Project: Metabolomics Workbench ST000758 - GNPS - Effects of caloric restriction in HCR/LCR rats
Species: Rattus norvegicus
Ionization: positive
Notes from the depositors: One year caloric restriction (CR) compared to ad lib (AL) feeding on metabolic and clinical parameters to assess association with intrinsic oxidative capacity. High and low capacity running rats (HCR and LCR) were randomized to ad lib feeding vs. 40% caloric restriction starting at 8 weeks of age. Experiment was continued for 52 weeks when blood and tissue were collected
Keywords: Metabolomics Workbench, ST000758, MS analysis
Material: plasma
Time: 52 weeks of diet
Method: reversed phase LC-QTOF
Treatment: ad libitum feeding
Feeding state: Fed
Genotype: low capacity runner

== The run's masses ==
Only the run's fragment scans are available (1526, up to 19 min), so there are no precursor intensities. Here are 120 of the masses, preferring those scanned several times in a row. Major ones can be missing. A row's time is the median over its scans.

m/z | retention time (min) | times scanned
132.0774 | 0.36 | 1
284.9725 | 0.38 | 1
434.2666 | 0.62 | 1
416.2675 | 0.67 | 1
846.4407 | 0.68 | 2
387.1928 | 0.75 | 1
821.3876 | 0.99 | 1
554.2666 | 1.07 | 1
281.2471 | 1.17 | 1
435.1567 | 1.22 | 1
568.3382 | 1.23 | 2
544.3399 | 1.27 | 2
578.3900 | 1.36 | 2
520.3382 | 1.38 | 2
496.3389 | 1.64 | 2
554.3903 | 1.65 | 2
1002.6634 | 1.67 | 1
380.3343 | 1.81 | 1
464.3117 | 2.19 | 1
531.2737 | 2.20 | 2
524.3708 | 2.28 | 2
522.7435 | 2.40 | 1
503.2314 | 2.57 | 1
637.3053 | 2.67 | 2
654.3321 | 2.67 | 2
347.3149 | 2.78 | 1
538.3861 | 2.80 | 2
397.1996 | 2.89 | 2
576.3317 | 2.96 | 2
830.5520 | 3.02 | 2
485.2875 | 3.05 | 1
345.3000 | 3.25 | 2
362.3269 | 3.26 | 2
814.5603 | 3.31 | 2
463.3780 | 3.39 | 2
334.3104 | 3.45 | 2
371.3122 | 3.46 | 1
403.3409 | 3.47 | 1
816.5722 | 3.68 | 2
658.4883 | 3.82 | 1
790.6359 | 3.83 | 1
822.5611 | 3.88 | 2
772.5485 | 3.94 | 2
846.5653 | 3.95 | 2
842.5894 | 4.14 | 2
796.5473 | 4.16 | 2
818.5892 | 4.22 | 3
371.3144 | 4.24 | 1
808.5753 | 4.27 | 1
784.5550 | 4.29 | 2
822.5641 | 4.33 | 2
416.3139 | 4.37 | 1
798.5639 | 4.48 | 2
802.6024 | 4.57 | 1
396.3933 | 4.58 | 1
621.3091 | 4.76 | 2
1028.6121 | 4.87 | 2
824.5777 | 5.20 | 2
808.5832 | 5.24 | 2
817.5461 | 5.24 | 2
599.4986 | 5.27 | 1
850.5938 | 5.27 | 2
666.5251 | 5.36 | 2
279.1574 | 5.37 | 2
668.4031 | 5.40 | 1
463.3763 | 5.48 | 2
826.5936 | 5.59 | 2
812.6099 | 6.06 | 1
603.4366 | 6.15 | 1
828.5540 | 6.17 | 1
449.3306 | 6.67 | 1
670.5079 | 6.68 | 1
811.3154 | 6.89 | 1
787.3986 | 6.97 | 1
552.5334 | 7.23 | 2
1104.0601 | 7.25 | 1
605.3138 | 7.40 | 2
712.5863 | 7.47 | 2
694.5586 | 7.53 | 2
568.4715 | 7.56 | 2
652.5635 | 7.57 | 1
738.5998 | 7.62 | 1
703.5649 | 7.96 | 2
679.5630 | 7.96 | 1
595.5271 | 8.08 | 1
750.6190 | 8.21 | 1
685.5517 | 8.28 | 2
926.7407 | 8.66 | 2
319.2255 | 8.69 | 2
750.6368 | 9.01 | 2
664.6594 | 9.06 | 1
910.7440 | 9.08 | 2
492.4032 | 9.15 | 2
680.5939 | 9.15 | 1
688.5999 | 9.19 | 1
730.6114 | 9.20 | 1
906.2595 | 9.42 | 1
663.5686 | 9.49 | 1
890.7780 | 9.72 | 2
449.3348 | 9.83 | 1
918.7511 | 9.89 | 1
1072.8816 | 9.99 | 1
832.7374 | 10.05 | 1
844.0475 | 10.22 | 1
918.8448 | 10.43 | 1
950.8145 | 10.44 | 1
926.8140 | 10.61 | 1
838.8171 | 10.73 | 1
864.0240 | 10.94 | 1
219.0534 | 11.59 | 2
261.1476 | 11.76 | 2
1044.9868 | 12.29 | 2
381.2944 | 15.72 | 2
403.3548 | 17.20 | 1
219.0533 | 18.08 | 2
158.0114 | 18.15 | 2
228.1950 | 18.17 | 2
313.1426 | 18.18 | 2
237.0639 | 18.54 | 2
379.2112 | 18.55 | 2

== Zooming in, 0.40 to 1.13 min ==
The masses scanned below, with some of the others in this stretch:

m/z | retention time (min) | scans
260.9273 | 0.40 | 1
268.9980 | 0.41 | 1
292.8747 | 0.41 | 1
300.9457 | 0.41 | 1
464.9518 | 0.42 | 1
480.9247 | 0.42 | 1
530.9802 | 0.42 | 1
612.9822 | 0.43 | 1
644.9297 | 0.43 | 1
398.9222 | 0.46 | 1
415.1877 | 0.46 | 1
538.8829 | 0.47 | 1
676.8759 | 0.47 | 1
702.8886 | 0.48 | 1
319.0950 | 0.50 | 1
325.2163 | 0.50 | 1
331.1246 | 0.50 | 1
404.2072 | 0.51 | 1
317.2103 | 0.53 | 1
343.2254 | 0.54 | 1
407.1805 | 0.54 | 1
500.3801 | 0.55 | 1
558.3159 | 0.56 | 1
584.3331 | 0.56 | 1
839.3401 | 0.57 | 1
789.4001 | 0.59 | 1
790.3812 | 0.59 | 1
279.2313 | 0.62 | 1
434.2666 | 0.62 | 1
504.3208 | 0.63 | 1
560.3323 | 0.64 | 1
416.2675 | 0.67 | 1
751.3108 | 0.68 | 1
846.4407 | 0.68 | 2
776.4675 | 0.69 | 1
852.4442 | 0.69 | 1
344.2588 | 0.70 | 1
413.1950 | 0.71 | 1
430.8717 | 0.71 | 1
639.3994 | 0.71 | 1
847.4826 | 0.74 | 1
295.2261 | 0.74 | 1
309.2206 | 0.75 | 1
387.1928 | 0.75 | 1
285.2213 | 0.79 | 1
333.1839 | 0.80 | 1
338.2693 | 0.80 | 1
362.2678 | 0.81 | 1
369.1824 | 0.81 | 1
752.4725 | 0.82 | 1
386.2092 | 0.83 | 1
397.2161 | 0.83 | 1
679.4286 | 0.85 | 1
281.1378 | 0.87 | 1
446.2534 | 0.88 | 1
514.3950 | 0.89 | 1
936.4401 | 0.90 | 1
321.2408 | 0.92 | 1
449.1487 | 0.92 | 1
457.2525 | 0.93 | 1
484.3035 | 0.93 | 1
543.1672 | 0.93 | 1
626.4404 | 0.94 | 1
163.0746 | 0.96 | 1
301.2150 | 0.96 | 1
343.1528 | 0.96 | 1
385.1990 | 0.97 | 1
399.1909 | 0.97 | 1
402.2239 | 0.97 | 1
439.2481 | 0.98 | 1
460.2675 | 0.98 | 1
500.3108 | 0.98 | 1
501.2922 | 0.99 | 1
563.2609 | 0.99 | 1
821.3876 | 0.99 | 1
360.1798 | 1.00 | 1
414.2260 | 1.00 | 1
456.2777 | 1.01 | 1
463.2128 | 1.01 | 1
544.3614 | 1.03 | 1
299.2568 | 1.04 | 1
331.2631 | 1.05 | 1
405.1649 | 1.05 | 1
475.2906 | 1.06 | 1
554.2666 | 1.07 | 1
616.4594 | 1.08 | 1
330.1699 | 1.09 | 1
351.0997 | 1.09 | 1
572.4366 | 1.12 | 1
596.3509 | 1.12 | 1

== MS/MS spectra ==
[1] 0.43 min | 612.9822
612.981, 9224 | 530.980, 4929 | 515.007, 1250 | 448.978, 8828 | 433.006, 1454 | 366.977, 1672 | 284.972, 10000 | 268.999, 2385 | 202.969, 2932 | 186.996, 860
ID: Likely inorganic or metal-containing ion. Confidence 0.80.

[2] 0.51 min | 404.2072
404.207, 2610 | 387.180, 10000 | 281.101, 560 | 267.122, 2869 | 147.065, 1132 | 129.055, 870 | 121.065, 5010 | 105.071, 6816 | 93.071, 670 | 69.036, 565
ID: C22H30NO6+; most likely C22H26O6 as [M+NH4]+. No structure assigned. Confidence 0.99.
Fragment ions:
- 404.207: C22H30NO6+ precursor
- 387.180: C22H27O6+ (NH3 lost)
- 281.101: C14H17O6+
- 267.122: C14H19O5+
- 147.065: C6H11O4+
- 129.055: C6H9O3+
- 121.065: C8H9O+
- 105.071: C8H9+
- 93.071: C7H9+
Structure candidates for C22H26O6 [M+NH4]+, most likely first:
- Cc1ccc(C2OC3COC(c4ccc(C)cc4)OC3C(C(O)CO)O2)cc1 47%
- Cc1cccc(C2OC3COC(c4cccc(C)c4)OC3C(C(O)CO)O2)c1 6%
- Cc1ccccc1C1OC2COC(c3ccccc3C)OC2C(C(O)CO)O1 5%
- Cc1ccc(C2OCC(C3OC(c4ccc(C)cc4)OC3C(O)CO)O2)cc1 4%
- not listed 38%

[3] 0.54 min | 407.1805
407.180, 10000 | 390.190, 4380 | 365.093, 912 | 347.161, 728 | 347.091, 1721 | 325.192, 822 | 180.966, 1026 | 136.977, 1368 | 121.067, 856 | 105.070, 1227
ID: Mass differences fit C2H4O2 to 347.161. By mass alone: 105.070 C8H9+.

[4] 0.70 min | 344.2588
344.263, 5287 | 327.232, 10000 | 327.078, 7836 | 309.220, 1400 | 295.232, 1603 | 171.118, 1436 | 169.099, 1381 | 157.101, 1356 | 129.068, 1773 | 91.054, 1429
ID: Composition C22H34NO2+; not identified further. Confidence 0.98.
Fragment ions:
- 344.263: C22H34NO2+ precursor
- 327.232: C22H31O2+ (NH3 lost)
- 309.220: C22H29O+ (H2O + NH3 lost)
- 295.232: C21H29N+•
- 171.118: C13H15+
- 157.101: C12H13+
- 91.054: C7H7+

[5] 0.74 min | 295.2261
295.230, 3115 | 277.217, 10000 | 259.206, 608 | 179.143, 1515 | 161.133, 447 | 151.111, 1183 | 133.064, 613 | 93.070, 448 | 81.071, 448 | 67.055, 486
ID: Level 3: C18H30O3 | [M+H]+ | FA 18:3;O or isomer. Class: fatty acid.
Fragment ions:
- 295.230: C18H31O3+ precursor
- 277.217: C18H29O2+ (H2O lost)
- 259.206: C18H27O+ (2 H2O lost)
- 179.143: C12H19O+
- 161.133: C12H17+
- 151.111: C10H15O+
- 93.070: C7H9+

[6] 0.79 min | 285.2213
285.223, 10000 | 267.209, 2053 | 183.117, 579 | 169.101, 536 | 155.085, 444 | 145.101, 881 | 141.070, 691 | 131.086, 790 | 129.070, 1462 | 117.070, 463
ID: Composition C20H29O+; not identified further. Confidence 1.00.
Fragment ions:
- 285.223: C20H29O+ precursor
- 267.209: C20H27+ (H2O lost)
- 183.117: C14H15+
- 169.101: C13H13+
- 145.101: C11H13+
- 141.070: C11H9+
- 131.086: C10H11+
- 129.070: C10H9+
- 117.070: C9H9+

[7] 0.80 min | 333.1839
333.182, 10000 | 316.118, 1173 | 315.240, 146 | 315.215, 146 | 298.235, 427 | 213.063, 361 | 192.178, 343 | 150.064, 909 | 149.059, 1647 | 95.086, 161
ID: Comes out with scan 5, and together they fit one molecule, C18H30O3, as [M+H]+ there and [M+K]+ here. Without that clue: By mass alone: 95.086 C7H11+.

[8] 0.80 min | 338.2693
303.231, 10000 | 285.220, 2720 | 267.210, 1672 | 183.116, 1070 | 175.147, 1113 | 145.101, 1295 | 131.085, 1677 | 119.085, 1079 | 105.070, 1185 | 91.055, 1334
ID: Composition C20H36NO3+; not identified further. Confidence 0.94.
Fragment ions:
- 303.231: C20H31O2+ (H2O + NH3 lost)
- 285.220: C20H29O+ (2 H2O + NH3 lost)
- 267.210: C20H27+
- 183.116: C14H15+
- 175.147: C13H19+
- 145.101: C11H13+
- 131.085: C10H11+
- 119.085: C9H11+
- 105.070: C8H9+
- 91.055: C7H7+

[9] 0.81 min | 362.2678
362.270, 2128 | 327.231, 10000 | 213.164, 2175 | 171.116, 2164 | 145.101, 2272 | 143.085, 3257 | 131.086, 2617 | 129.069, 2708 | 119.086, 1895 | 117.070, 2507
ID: Best ion formula, uncertain: C22H36NO3+. Confidence 0.82.
Fragment ions:
- 362.270: C22H36NO3+ precursor
- 327.231: C22H31O2+ (H2O + NH3 lost)
- 213.164: C16H21+
- 171.116: C13H15+
- 145.101: C11H13+
- 143.085: C11H11+
- 131.086: C10H11+
- 129.069: C10H9+
- 119.086: C9H11+
- 117.070: C9H9+

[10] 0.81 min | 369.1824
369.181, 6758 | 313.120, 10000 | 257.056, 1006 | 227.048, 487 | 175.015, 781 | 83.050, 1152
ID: Best ion formula, uncertain: C21H25N2O4+. Confidence 0.73.
Fragment ions:
- 369.181: C21H25N2O4+ precursor
- 313.120: C17H17N2O4+ (C4H8 lost)
- 257.056: C13H9N2O4+
- 83.050: C5H7O+

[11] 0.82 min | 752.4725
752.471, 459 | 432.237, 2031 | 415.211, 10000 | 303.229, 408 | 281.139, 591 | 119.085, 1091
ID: By mass alone: 119.085 C9H11+. Candidate ion formulas, none certain: C44H66NO9+, score 0.20.

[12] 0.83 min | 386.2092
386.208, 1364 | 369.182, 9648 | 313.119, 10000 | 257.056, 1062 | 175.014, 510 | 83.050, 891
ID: Best ion formula, uncertain: C19H33NO5P+. Confidence 0.57.
Fragment ions:
- 386.208: C19H33NO5P+ precursor
- 369.182: C19H30O5P+ (NH3 lost)
- 313.119: C15H22O5P+ (C4H11N lost)
- 257.056: C11H14O5P+
- 83.050: C5H7O+

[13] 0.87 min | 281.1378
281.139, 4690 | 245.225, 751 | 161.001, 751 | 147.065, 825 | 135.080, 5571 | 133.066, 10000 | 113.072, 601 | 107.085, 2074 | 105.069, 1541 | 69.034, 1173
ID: Composition C15H21O5+; not identified further. Confidence 0.99.
Fragment ions:
- 281.139: C15H21O5+ precursor
- 147.065: C6H11O4+
- 135.080: C9H11O+
- 133.066: C9H9O+
- 107.085: C8H11+
- 105.069: C8H9+
- 69.034: C4H5O+

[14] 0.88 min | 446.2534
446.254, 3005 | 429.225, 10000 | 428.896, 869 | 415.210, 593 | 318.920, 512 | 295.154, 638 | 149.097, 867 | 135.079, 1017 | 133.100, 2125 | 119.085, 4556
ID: By mass alone: 149.097 C10H13O+, 133.100 C10H13+, 119.085 C9H11+.

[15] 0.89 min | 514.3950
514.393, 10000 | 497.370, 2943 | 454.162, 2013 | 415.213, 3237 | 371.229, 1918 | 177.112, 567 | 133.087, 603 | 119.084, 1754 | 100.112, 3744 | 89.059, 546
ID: Best ion formula, uncertain: C25H56NO9+. A better scan would help confirm this. Confidence 0.77.
Fragment ions:
- 514.393: C25H56NO9+ precursor
- 497.370: C25H53O9+ (NH3 lost)
- 371.229: C16H35O9+
- 177.112: C8H17O4+
- 133.087: C6H13O3+

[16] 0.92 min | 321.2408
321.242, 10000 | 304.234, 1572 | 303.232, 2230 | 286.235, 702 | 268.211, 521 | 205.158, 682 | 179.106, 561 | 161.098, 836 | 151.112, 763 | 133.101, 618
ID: Composition C20H33O3+; not identified further.

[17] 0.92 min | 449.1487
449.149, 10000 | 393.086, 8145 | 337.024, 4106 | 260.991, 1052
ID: Tentatively CC(C)(C)c1ccc(OP2(=O)OCC3(COP(=O)(O)OC3)CO2)c(C(C)(C)C)c1 (C19H30O8P2, [M+H]+). Confidence 0.51.
Fragment ions:
- 449.149: C19H31O8P2+ precursor
- 393.086: C15H23O8P2+ (C4H8 lost)
- 337.024: C11H15O8P2+
Structure candidates for C19H30O8P2 [M+H]+, most likely first:
- CC(C)(C)c1ccc(OP2(=O)OCC3(COP(=O)(O)OC3)CO2)c(C(C)(C)C)c1 51%
- not listed 49%

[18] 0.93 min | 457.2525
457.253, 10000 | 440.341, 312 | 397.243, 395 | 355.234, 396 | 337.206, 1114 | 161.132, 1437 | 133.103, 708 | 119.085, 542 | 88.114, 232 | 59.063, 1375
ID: By mass alone: 161.132 C12H17+, 119.085 C9H11+.

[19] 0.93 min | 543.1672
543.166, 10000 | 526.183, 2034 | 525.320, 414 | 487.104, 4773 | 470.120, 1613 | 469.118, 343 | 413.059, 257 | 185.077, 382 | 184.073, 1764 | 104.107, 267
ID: Mass differences fit C4H8 to 487.104. By mass alone: 104.107 C5H14NO+.

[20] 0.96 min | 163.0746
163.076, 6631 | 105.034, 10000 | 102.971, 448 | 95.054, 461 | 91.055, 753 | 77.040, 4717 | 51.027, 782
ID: Best ion formula, uncertain: C10H11O2+. This spectrum alone may not be enough to confirm it. Confidence 0.79.
Fragment ions:
- 163.076: C10H11O2+ precursor
- 105.034: C7H5O+ (C3H6O lost)
- 91.055: C7H7+ (C3H4O2 lost)
Structure candidates for C10H10O2 [M+H]+, most likely first:
- Allyl benzoate, C=CCOC(=O)c1ccccc1 23%
- Benzoylacetone, CC(=O)CC(=O)c1ccccc1 5%
- cyclopropyl benzoate, O=C(OC1CC1)c1ccccc1 3%
- not listed 69%

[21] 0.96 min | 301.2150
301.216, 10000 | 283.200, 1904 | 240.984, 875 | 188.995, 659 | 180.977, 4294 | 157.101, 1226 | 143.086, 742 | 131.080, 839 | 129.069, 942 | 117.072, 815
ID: Best ion formula, uncertain: C20H29O2+.

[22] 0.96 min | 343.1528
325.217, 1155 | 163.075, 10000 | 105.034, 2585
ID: Composition C20H23O5+; not identified further. Confidence 1.00. Likely class: Benzene and substituted derivatives.
Fragment ions:
- 163.075: C10H11O2+
- 105.034: C7H5O+

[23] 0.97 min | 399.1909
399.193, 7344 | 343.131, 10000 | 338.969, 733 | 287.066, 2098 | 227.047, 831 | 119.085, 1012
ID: Mass differences fit C4H8 to 343.131. By mass alone: 119.085 C9H11+. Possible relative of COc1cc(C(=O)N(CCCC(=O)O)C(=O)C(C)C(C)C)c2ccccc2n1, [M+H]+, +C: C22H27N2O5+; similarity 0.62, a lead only.

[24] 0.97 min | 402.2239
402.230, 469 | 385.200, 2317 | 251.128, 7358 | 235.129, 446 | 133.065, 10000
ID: Best ion formula, uncertain: C23H32NO5+. Confidence 0.67.
Fragment ions:
- 402.230: C23H32NO5+ precursor
- 385.200: C23H29O5+ (NH3 lost)
- 251.128: C14H19O4+
- 133.065: C9H9O+

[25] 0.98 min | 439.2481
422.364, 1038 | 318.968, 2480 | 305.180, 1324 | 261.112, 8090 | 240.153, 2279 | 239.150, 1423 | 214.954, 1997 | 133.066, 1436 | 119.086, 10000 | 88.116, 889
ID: Best ion formula, uncertain: C27H35O5+. A better scan would help confirm this. Confidence 0.66.
Fragment ions:
- 261.112: C15H17O4+
- 119.086: C9H11+

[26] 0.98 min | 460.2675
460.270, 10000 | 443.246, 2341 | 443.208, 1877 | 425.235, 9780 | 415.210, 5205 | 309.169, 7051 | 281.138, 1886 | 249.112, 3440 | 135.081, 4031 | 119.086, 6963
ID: C26H38NO6+; most likely C26H34O6 as [M+NH4]+. No structure assigned. Confidence 0.93.
Fragment ions:
- 460.270: C26H38NO6+ precursor
- 443.246: C26H35O6+ (NH3 lost)
- 425.235: C26H33O5+ (H2O + NH3 lost)
- 415.210: C24H31O6+ (C2H7N lost)
- 309.169: C17H25O5+
- 281.138: C15H21O5+
- 249.112: C14H17O4+
- 135.081: C9H11O+
- 119.086: C9H11+

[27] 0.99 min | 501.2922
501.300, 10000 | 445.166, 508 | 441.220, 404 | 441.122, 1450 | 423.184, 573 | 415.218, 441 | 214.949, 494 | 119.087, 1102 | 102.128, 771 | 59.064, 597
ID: Best ion formula, uncertain: C28H41N2O6+. This ion alone may not settle the call.

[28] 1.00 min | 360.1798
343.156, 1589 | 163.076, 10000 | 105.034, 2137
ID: Tentatively Di(propylene glycol) dibenzoate, CC(COCC(C)OC(=O)c1ccccc1)OC(=O)c1ccccc1 or a related isomer (C20H22O5, [M+NH4]+). Confidence 0.58.
Fragment ions:
- 343.156: C20H23O5+ (NH3 lost)
- 163.076: C10H11O2+
- 105.034: C7H5O+
Structure candidates for C20H22O5 [M+NH4]+, most likely first:
- Di(propylene glycol) dibenzoate, CC(COCC(C)OC(=O)c1ccccc1)OC(=O)c1ccccc1 40%
- 3-(3-benzoyloxypropoxy)propyl benzoate, O=C(OCCCOCCCOC(=O)c1ccccc1)c1ccccc1 8%
- 2-(2-benzoyloxypropoxy)propyl benzoate, CC(COC(=O)c1ccccc1)OCC(C)OC(=O)c1ccccc1 4%
- 2-(1-benzoyloxypropan-2-yloxy)propyl benzoate, CC(COC(=O)c1ccccc1)OC(C)COC(=O)c1ccccc1 3%
- not listed 45%

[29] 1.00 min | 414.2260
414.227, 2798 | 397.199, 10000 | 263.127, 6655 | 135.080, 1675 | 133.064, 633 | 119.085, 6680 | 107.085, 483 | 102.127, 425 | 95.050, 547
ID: C24H32NO5+; most likely C24H28O5 as [M+NH4]+. No structure assigned. Confidence 0.87.
Fragment ions:
- 414.227: C24H32NO5+ precursor
- 397.199: C24H29O5+ (NH3 lost)
- 263.127: C15H19O4+
- 135.080: C9H11O+
- 133.064: C9H9O+
- 119.085: C9H11+
- 107.085: C8H11+
- 95.050: C6H7O+

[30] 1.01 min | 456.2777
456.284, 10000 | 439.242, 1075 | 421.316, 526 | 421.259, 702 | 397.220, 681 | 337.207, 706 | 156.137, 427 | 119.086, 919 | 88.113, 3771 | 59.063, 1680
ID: By mass alone: 119.086 C9H11+, 88.113 C5H14N+.

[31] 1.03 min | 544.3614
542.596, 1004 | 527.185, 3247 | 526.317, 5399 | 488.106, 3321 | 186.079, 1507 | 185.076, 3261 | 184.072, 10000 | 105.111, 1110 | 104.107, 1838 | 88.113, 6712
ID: By mass alone: 104.107 C5H14NO+. Commonly read as 104.107 (choline), though other structures fit.

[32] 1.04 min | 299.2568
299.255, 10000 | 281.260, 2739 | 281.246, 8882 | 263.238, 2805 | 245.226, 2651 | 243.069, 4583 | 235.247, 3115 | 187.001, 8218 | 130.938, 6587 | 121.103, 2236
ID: Mass differences fit H2O to 281.246, 2 H2O to 263.238, 3 H2O to 245.226.

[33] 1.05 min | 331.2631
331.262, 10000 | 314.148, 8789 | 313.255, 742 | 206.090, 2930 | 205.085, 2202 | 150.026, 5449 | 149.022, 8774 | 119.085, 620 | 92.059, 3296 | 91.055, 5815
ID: By mass alone: 119.085 C9H11+, 91.055 C7H7+. Commonly read as 91.055 (benzyl or tropylium), though other structures fit.

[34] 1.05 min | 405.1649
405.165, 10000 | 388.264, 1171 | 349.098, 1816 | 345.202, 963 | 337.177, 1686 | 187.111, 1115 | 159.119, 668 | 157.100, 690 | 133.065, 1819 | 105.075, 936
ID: Best ion formula, uncertain: C23H26NaO5+. This ion alone may not settle the call.

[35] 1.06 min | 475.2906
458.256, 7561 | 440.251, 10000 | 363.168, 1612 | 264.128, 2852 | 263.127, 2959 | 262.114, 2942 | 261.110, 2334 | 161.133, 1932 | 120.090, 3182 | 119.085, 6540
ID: Best ion formula, uncertain: C25H39N4O5+. This spectrum alone may not be enough to confirm it.

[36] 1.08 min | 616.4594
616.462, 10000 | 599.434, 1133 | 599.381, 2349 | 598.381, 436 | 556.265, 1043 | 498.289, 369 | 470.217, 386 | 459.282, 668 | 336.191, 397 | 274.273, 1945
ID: Composition C30H66NO11+; not identified further. A better scan would help confirm this.

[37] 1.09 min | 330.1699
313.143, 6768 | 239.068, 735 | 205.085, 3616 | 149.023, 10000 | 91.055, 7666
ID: Composition C19H24NO4+; not identified further. Confidence 1.00. Likely class: Benzene and substituted derivatives.
Fragment ions:
- 313.143: C19H21O4+ (NH3 lost)
- 205.085: C12H13O3+
- 149.023: C8H5O3+
- 91.055: C7H7+

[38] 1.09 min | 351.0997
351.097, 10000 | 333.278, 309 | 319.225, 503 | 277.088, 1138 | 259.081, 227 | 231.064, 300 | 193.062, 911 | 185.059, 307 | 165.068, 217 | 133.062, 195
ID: Best ion formula, uncertain: C19H20KO4+. This ion alone may not settle the call.

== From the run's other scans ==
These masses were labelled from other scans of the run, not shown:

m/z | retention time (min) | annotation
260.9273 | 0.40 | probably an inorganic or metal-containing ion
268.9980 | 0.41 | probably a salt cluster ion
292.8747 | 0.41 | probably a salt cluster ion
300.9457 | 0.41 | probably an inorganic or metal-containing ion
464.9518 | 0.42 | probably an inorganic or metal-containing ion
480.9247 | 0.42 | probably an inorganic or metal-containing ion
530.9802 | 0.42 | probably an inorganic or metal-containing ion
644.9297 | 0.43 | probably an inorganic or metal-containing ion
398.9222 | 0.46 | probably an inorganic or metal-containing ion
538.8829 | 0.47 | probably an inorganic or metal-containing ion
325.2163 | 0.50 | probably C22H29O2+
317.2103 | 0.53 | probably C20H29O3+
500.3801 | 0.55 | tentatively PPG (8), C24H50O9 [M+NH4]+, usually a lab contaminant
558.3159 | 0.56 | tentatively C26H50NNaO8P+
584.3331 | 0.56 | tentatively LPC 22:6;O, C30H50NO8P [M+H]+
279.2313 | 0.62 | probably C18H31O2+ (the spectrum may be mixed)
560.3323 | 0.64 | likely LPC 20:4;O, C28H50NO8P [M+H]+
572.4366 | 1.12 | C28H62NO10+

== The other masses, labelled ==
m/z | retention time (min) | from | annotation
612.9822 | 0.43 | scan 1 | probably an inorganic or metal-containing ion
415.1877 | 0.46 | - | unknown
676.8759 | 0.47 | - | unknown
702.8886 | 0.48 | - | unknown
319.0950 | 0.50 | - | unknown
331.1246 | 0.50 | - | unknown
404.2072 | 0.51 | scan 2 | probably C22H26O6 [M+NH4]+
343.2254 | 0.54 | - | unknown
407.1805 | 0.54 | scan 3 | unknown
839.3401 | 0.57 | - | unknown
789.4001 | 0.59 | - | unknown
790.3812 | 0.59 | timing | probably [2M+NH4]+ of the molecule that gives 404.2072 (C22H26O6)
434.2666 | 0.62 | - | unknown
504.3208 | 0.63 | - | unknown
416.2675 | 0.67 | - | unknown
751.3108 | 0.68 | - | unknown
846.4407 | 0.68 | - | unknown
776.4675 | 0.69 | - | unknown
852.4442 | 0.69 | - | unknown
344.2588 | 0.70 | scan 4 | C22H34NO2+
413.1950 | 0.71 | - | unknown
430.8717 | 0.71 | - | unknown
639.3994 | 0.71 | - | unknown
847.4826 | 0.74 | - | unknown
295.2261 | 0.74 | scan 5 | tentatively FA 18:3;O or an isomer, C18H30O3 [M+H]+
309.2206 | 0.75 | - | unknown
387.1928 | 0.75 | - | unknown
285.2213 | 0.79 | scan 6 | C20H29O+
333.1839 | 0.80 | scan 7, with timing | probably [M+K]+ of the molecule that gives 295.2261 (tentatively FA 18:3;O or an isomer)
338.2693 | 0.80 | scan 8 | C20H36NO3+
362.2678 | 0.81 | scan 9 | tentatively C22H36NO3+
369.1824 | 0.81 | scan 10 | tentatively C21H25N2O4+
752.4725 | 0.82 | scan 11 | unknown
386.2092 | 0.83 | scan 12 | tentatively C19H33NO5P+
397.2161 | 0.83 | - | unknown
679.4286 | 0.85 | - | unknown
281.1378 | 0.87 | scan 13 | C15H21O5+
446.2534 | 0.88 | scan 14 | unknown
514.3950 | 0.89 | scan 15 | tentatively C25H56NO9+
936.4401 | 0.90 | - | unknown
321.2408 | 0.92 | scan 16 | probably C20H33O3+
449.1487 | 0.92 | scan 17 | tentatively CC(C)(C)c1ccc(OP2(=O)OCC3(COP(=O)(O)OC3)CO2)c(C(C)(C)C)c1, C19H30O8P2 [M+H]+, usually a lab contaminant
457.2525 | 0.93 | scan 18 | unknown
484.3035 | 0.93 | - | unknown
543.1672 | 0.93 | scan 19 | unknown
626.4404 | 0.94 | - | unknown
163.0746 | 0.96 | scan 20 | tentatively C10H11O2+
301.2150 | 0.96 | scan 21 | tentatively C20H29O2+
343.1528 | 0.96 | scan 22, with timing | probably [M+H]+ of the molecule that gives 360.1798 (tentatively Di(propylene glycol) dibenzoate or an isomer), usually a lab contaminant
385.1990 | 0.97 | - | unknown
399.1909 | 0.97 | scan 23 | unknown
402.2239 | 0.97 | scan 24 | tentatively C23H32NO5+
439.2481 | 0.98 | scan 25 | tentatively C27H35O5+
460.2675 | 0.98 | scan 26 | probably C26H34O6 [M+NH4]+
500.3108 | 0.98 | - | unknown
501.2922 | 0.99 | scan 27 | tentatively C28H41N2O6+
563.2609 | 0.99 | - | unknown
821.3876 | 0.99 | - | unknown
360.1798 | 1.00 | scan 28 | tentatively Di(propylene glycol) dibenzoate or an isomer, C20H22O5 [M+NH4]+, usually a lab contaminant
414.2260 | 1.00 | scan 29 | probably C24H28O5 [M+NH4]+
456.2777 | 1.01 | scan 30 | unknown
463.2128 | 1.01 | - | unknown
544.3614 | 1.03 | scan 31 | unknown
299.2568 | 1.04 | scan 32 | unknown
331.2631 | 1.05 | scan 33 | unknown
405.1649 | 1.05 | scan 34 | tentatively C23H26NaO5+
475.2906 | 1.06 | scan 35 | tentatively C25H39N4O5+
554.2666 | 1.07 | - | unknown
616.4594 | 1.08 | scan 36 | probably C30H66NO11+
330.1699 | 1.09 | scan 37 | C19H24NO4+
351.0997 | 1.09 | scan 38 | tentatively C19H20KO4+
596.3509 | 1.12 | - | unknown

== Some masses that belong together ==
- At 0.51 min, 2 masses probably come from one molecule, C22H26O6: 404.2072 [M+NH4]+ and 790.3812 [2M+NH4]+.
- At 0.74 min, 2 masses probably come from one molecule, tentatively FA 18:3;O or an isomer (C18H30O3): 295.2261 [M+H]+ and 333.1839 [M+K]+.
- At 1.00 min, 2 masses probably come from one molecule, tentatively Di(propylene glycol) dibenzoate or an isomer (C20H22O5), usually a lab contaminant: 360.1798 [M+NH4]+ and 343.1528 [M+H]+.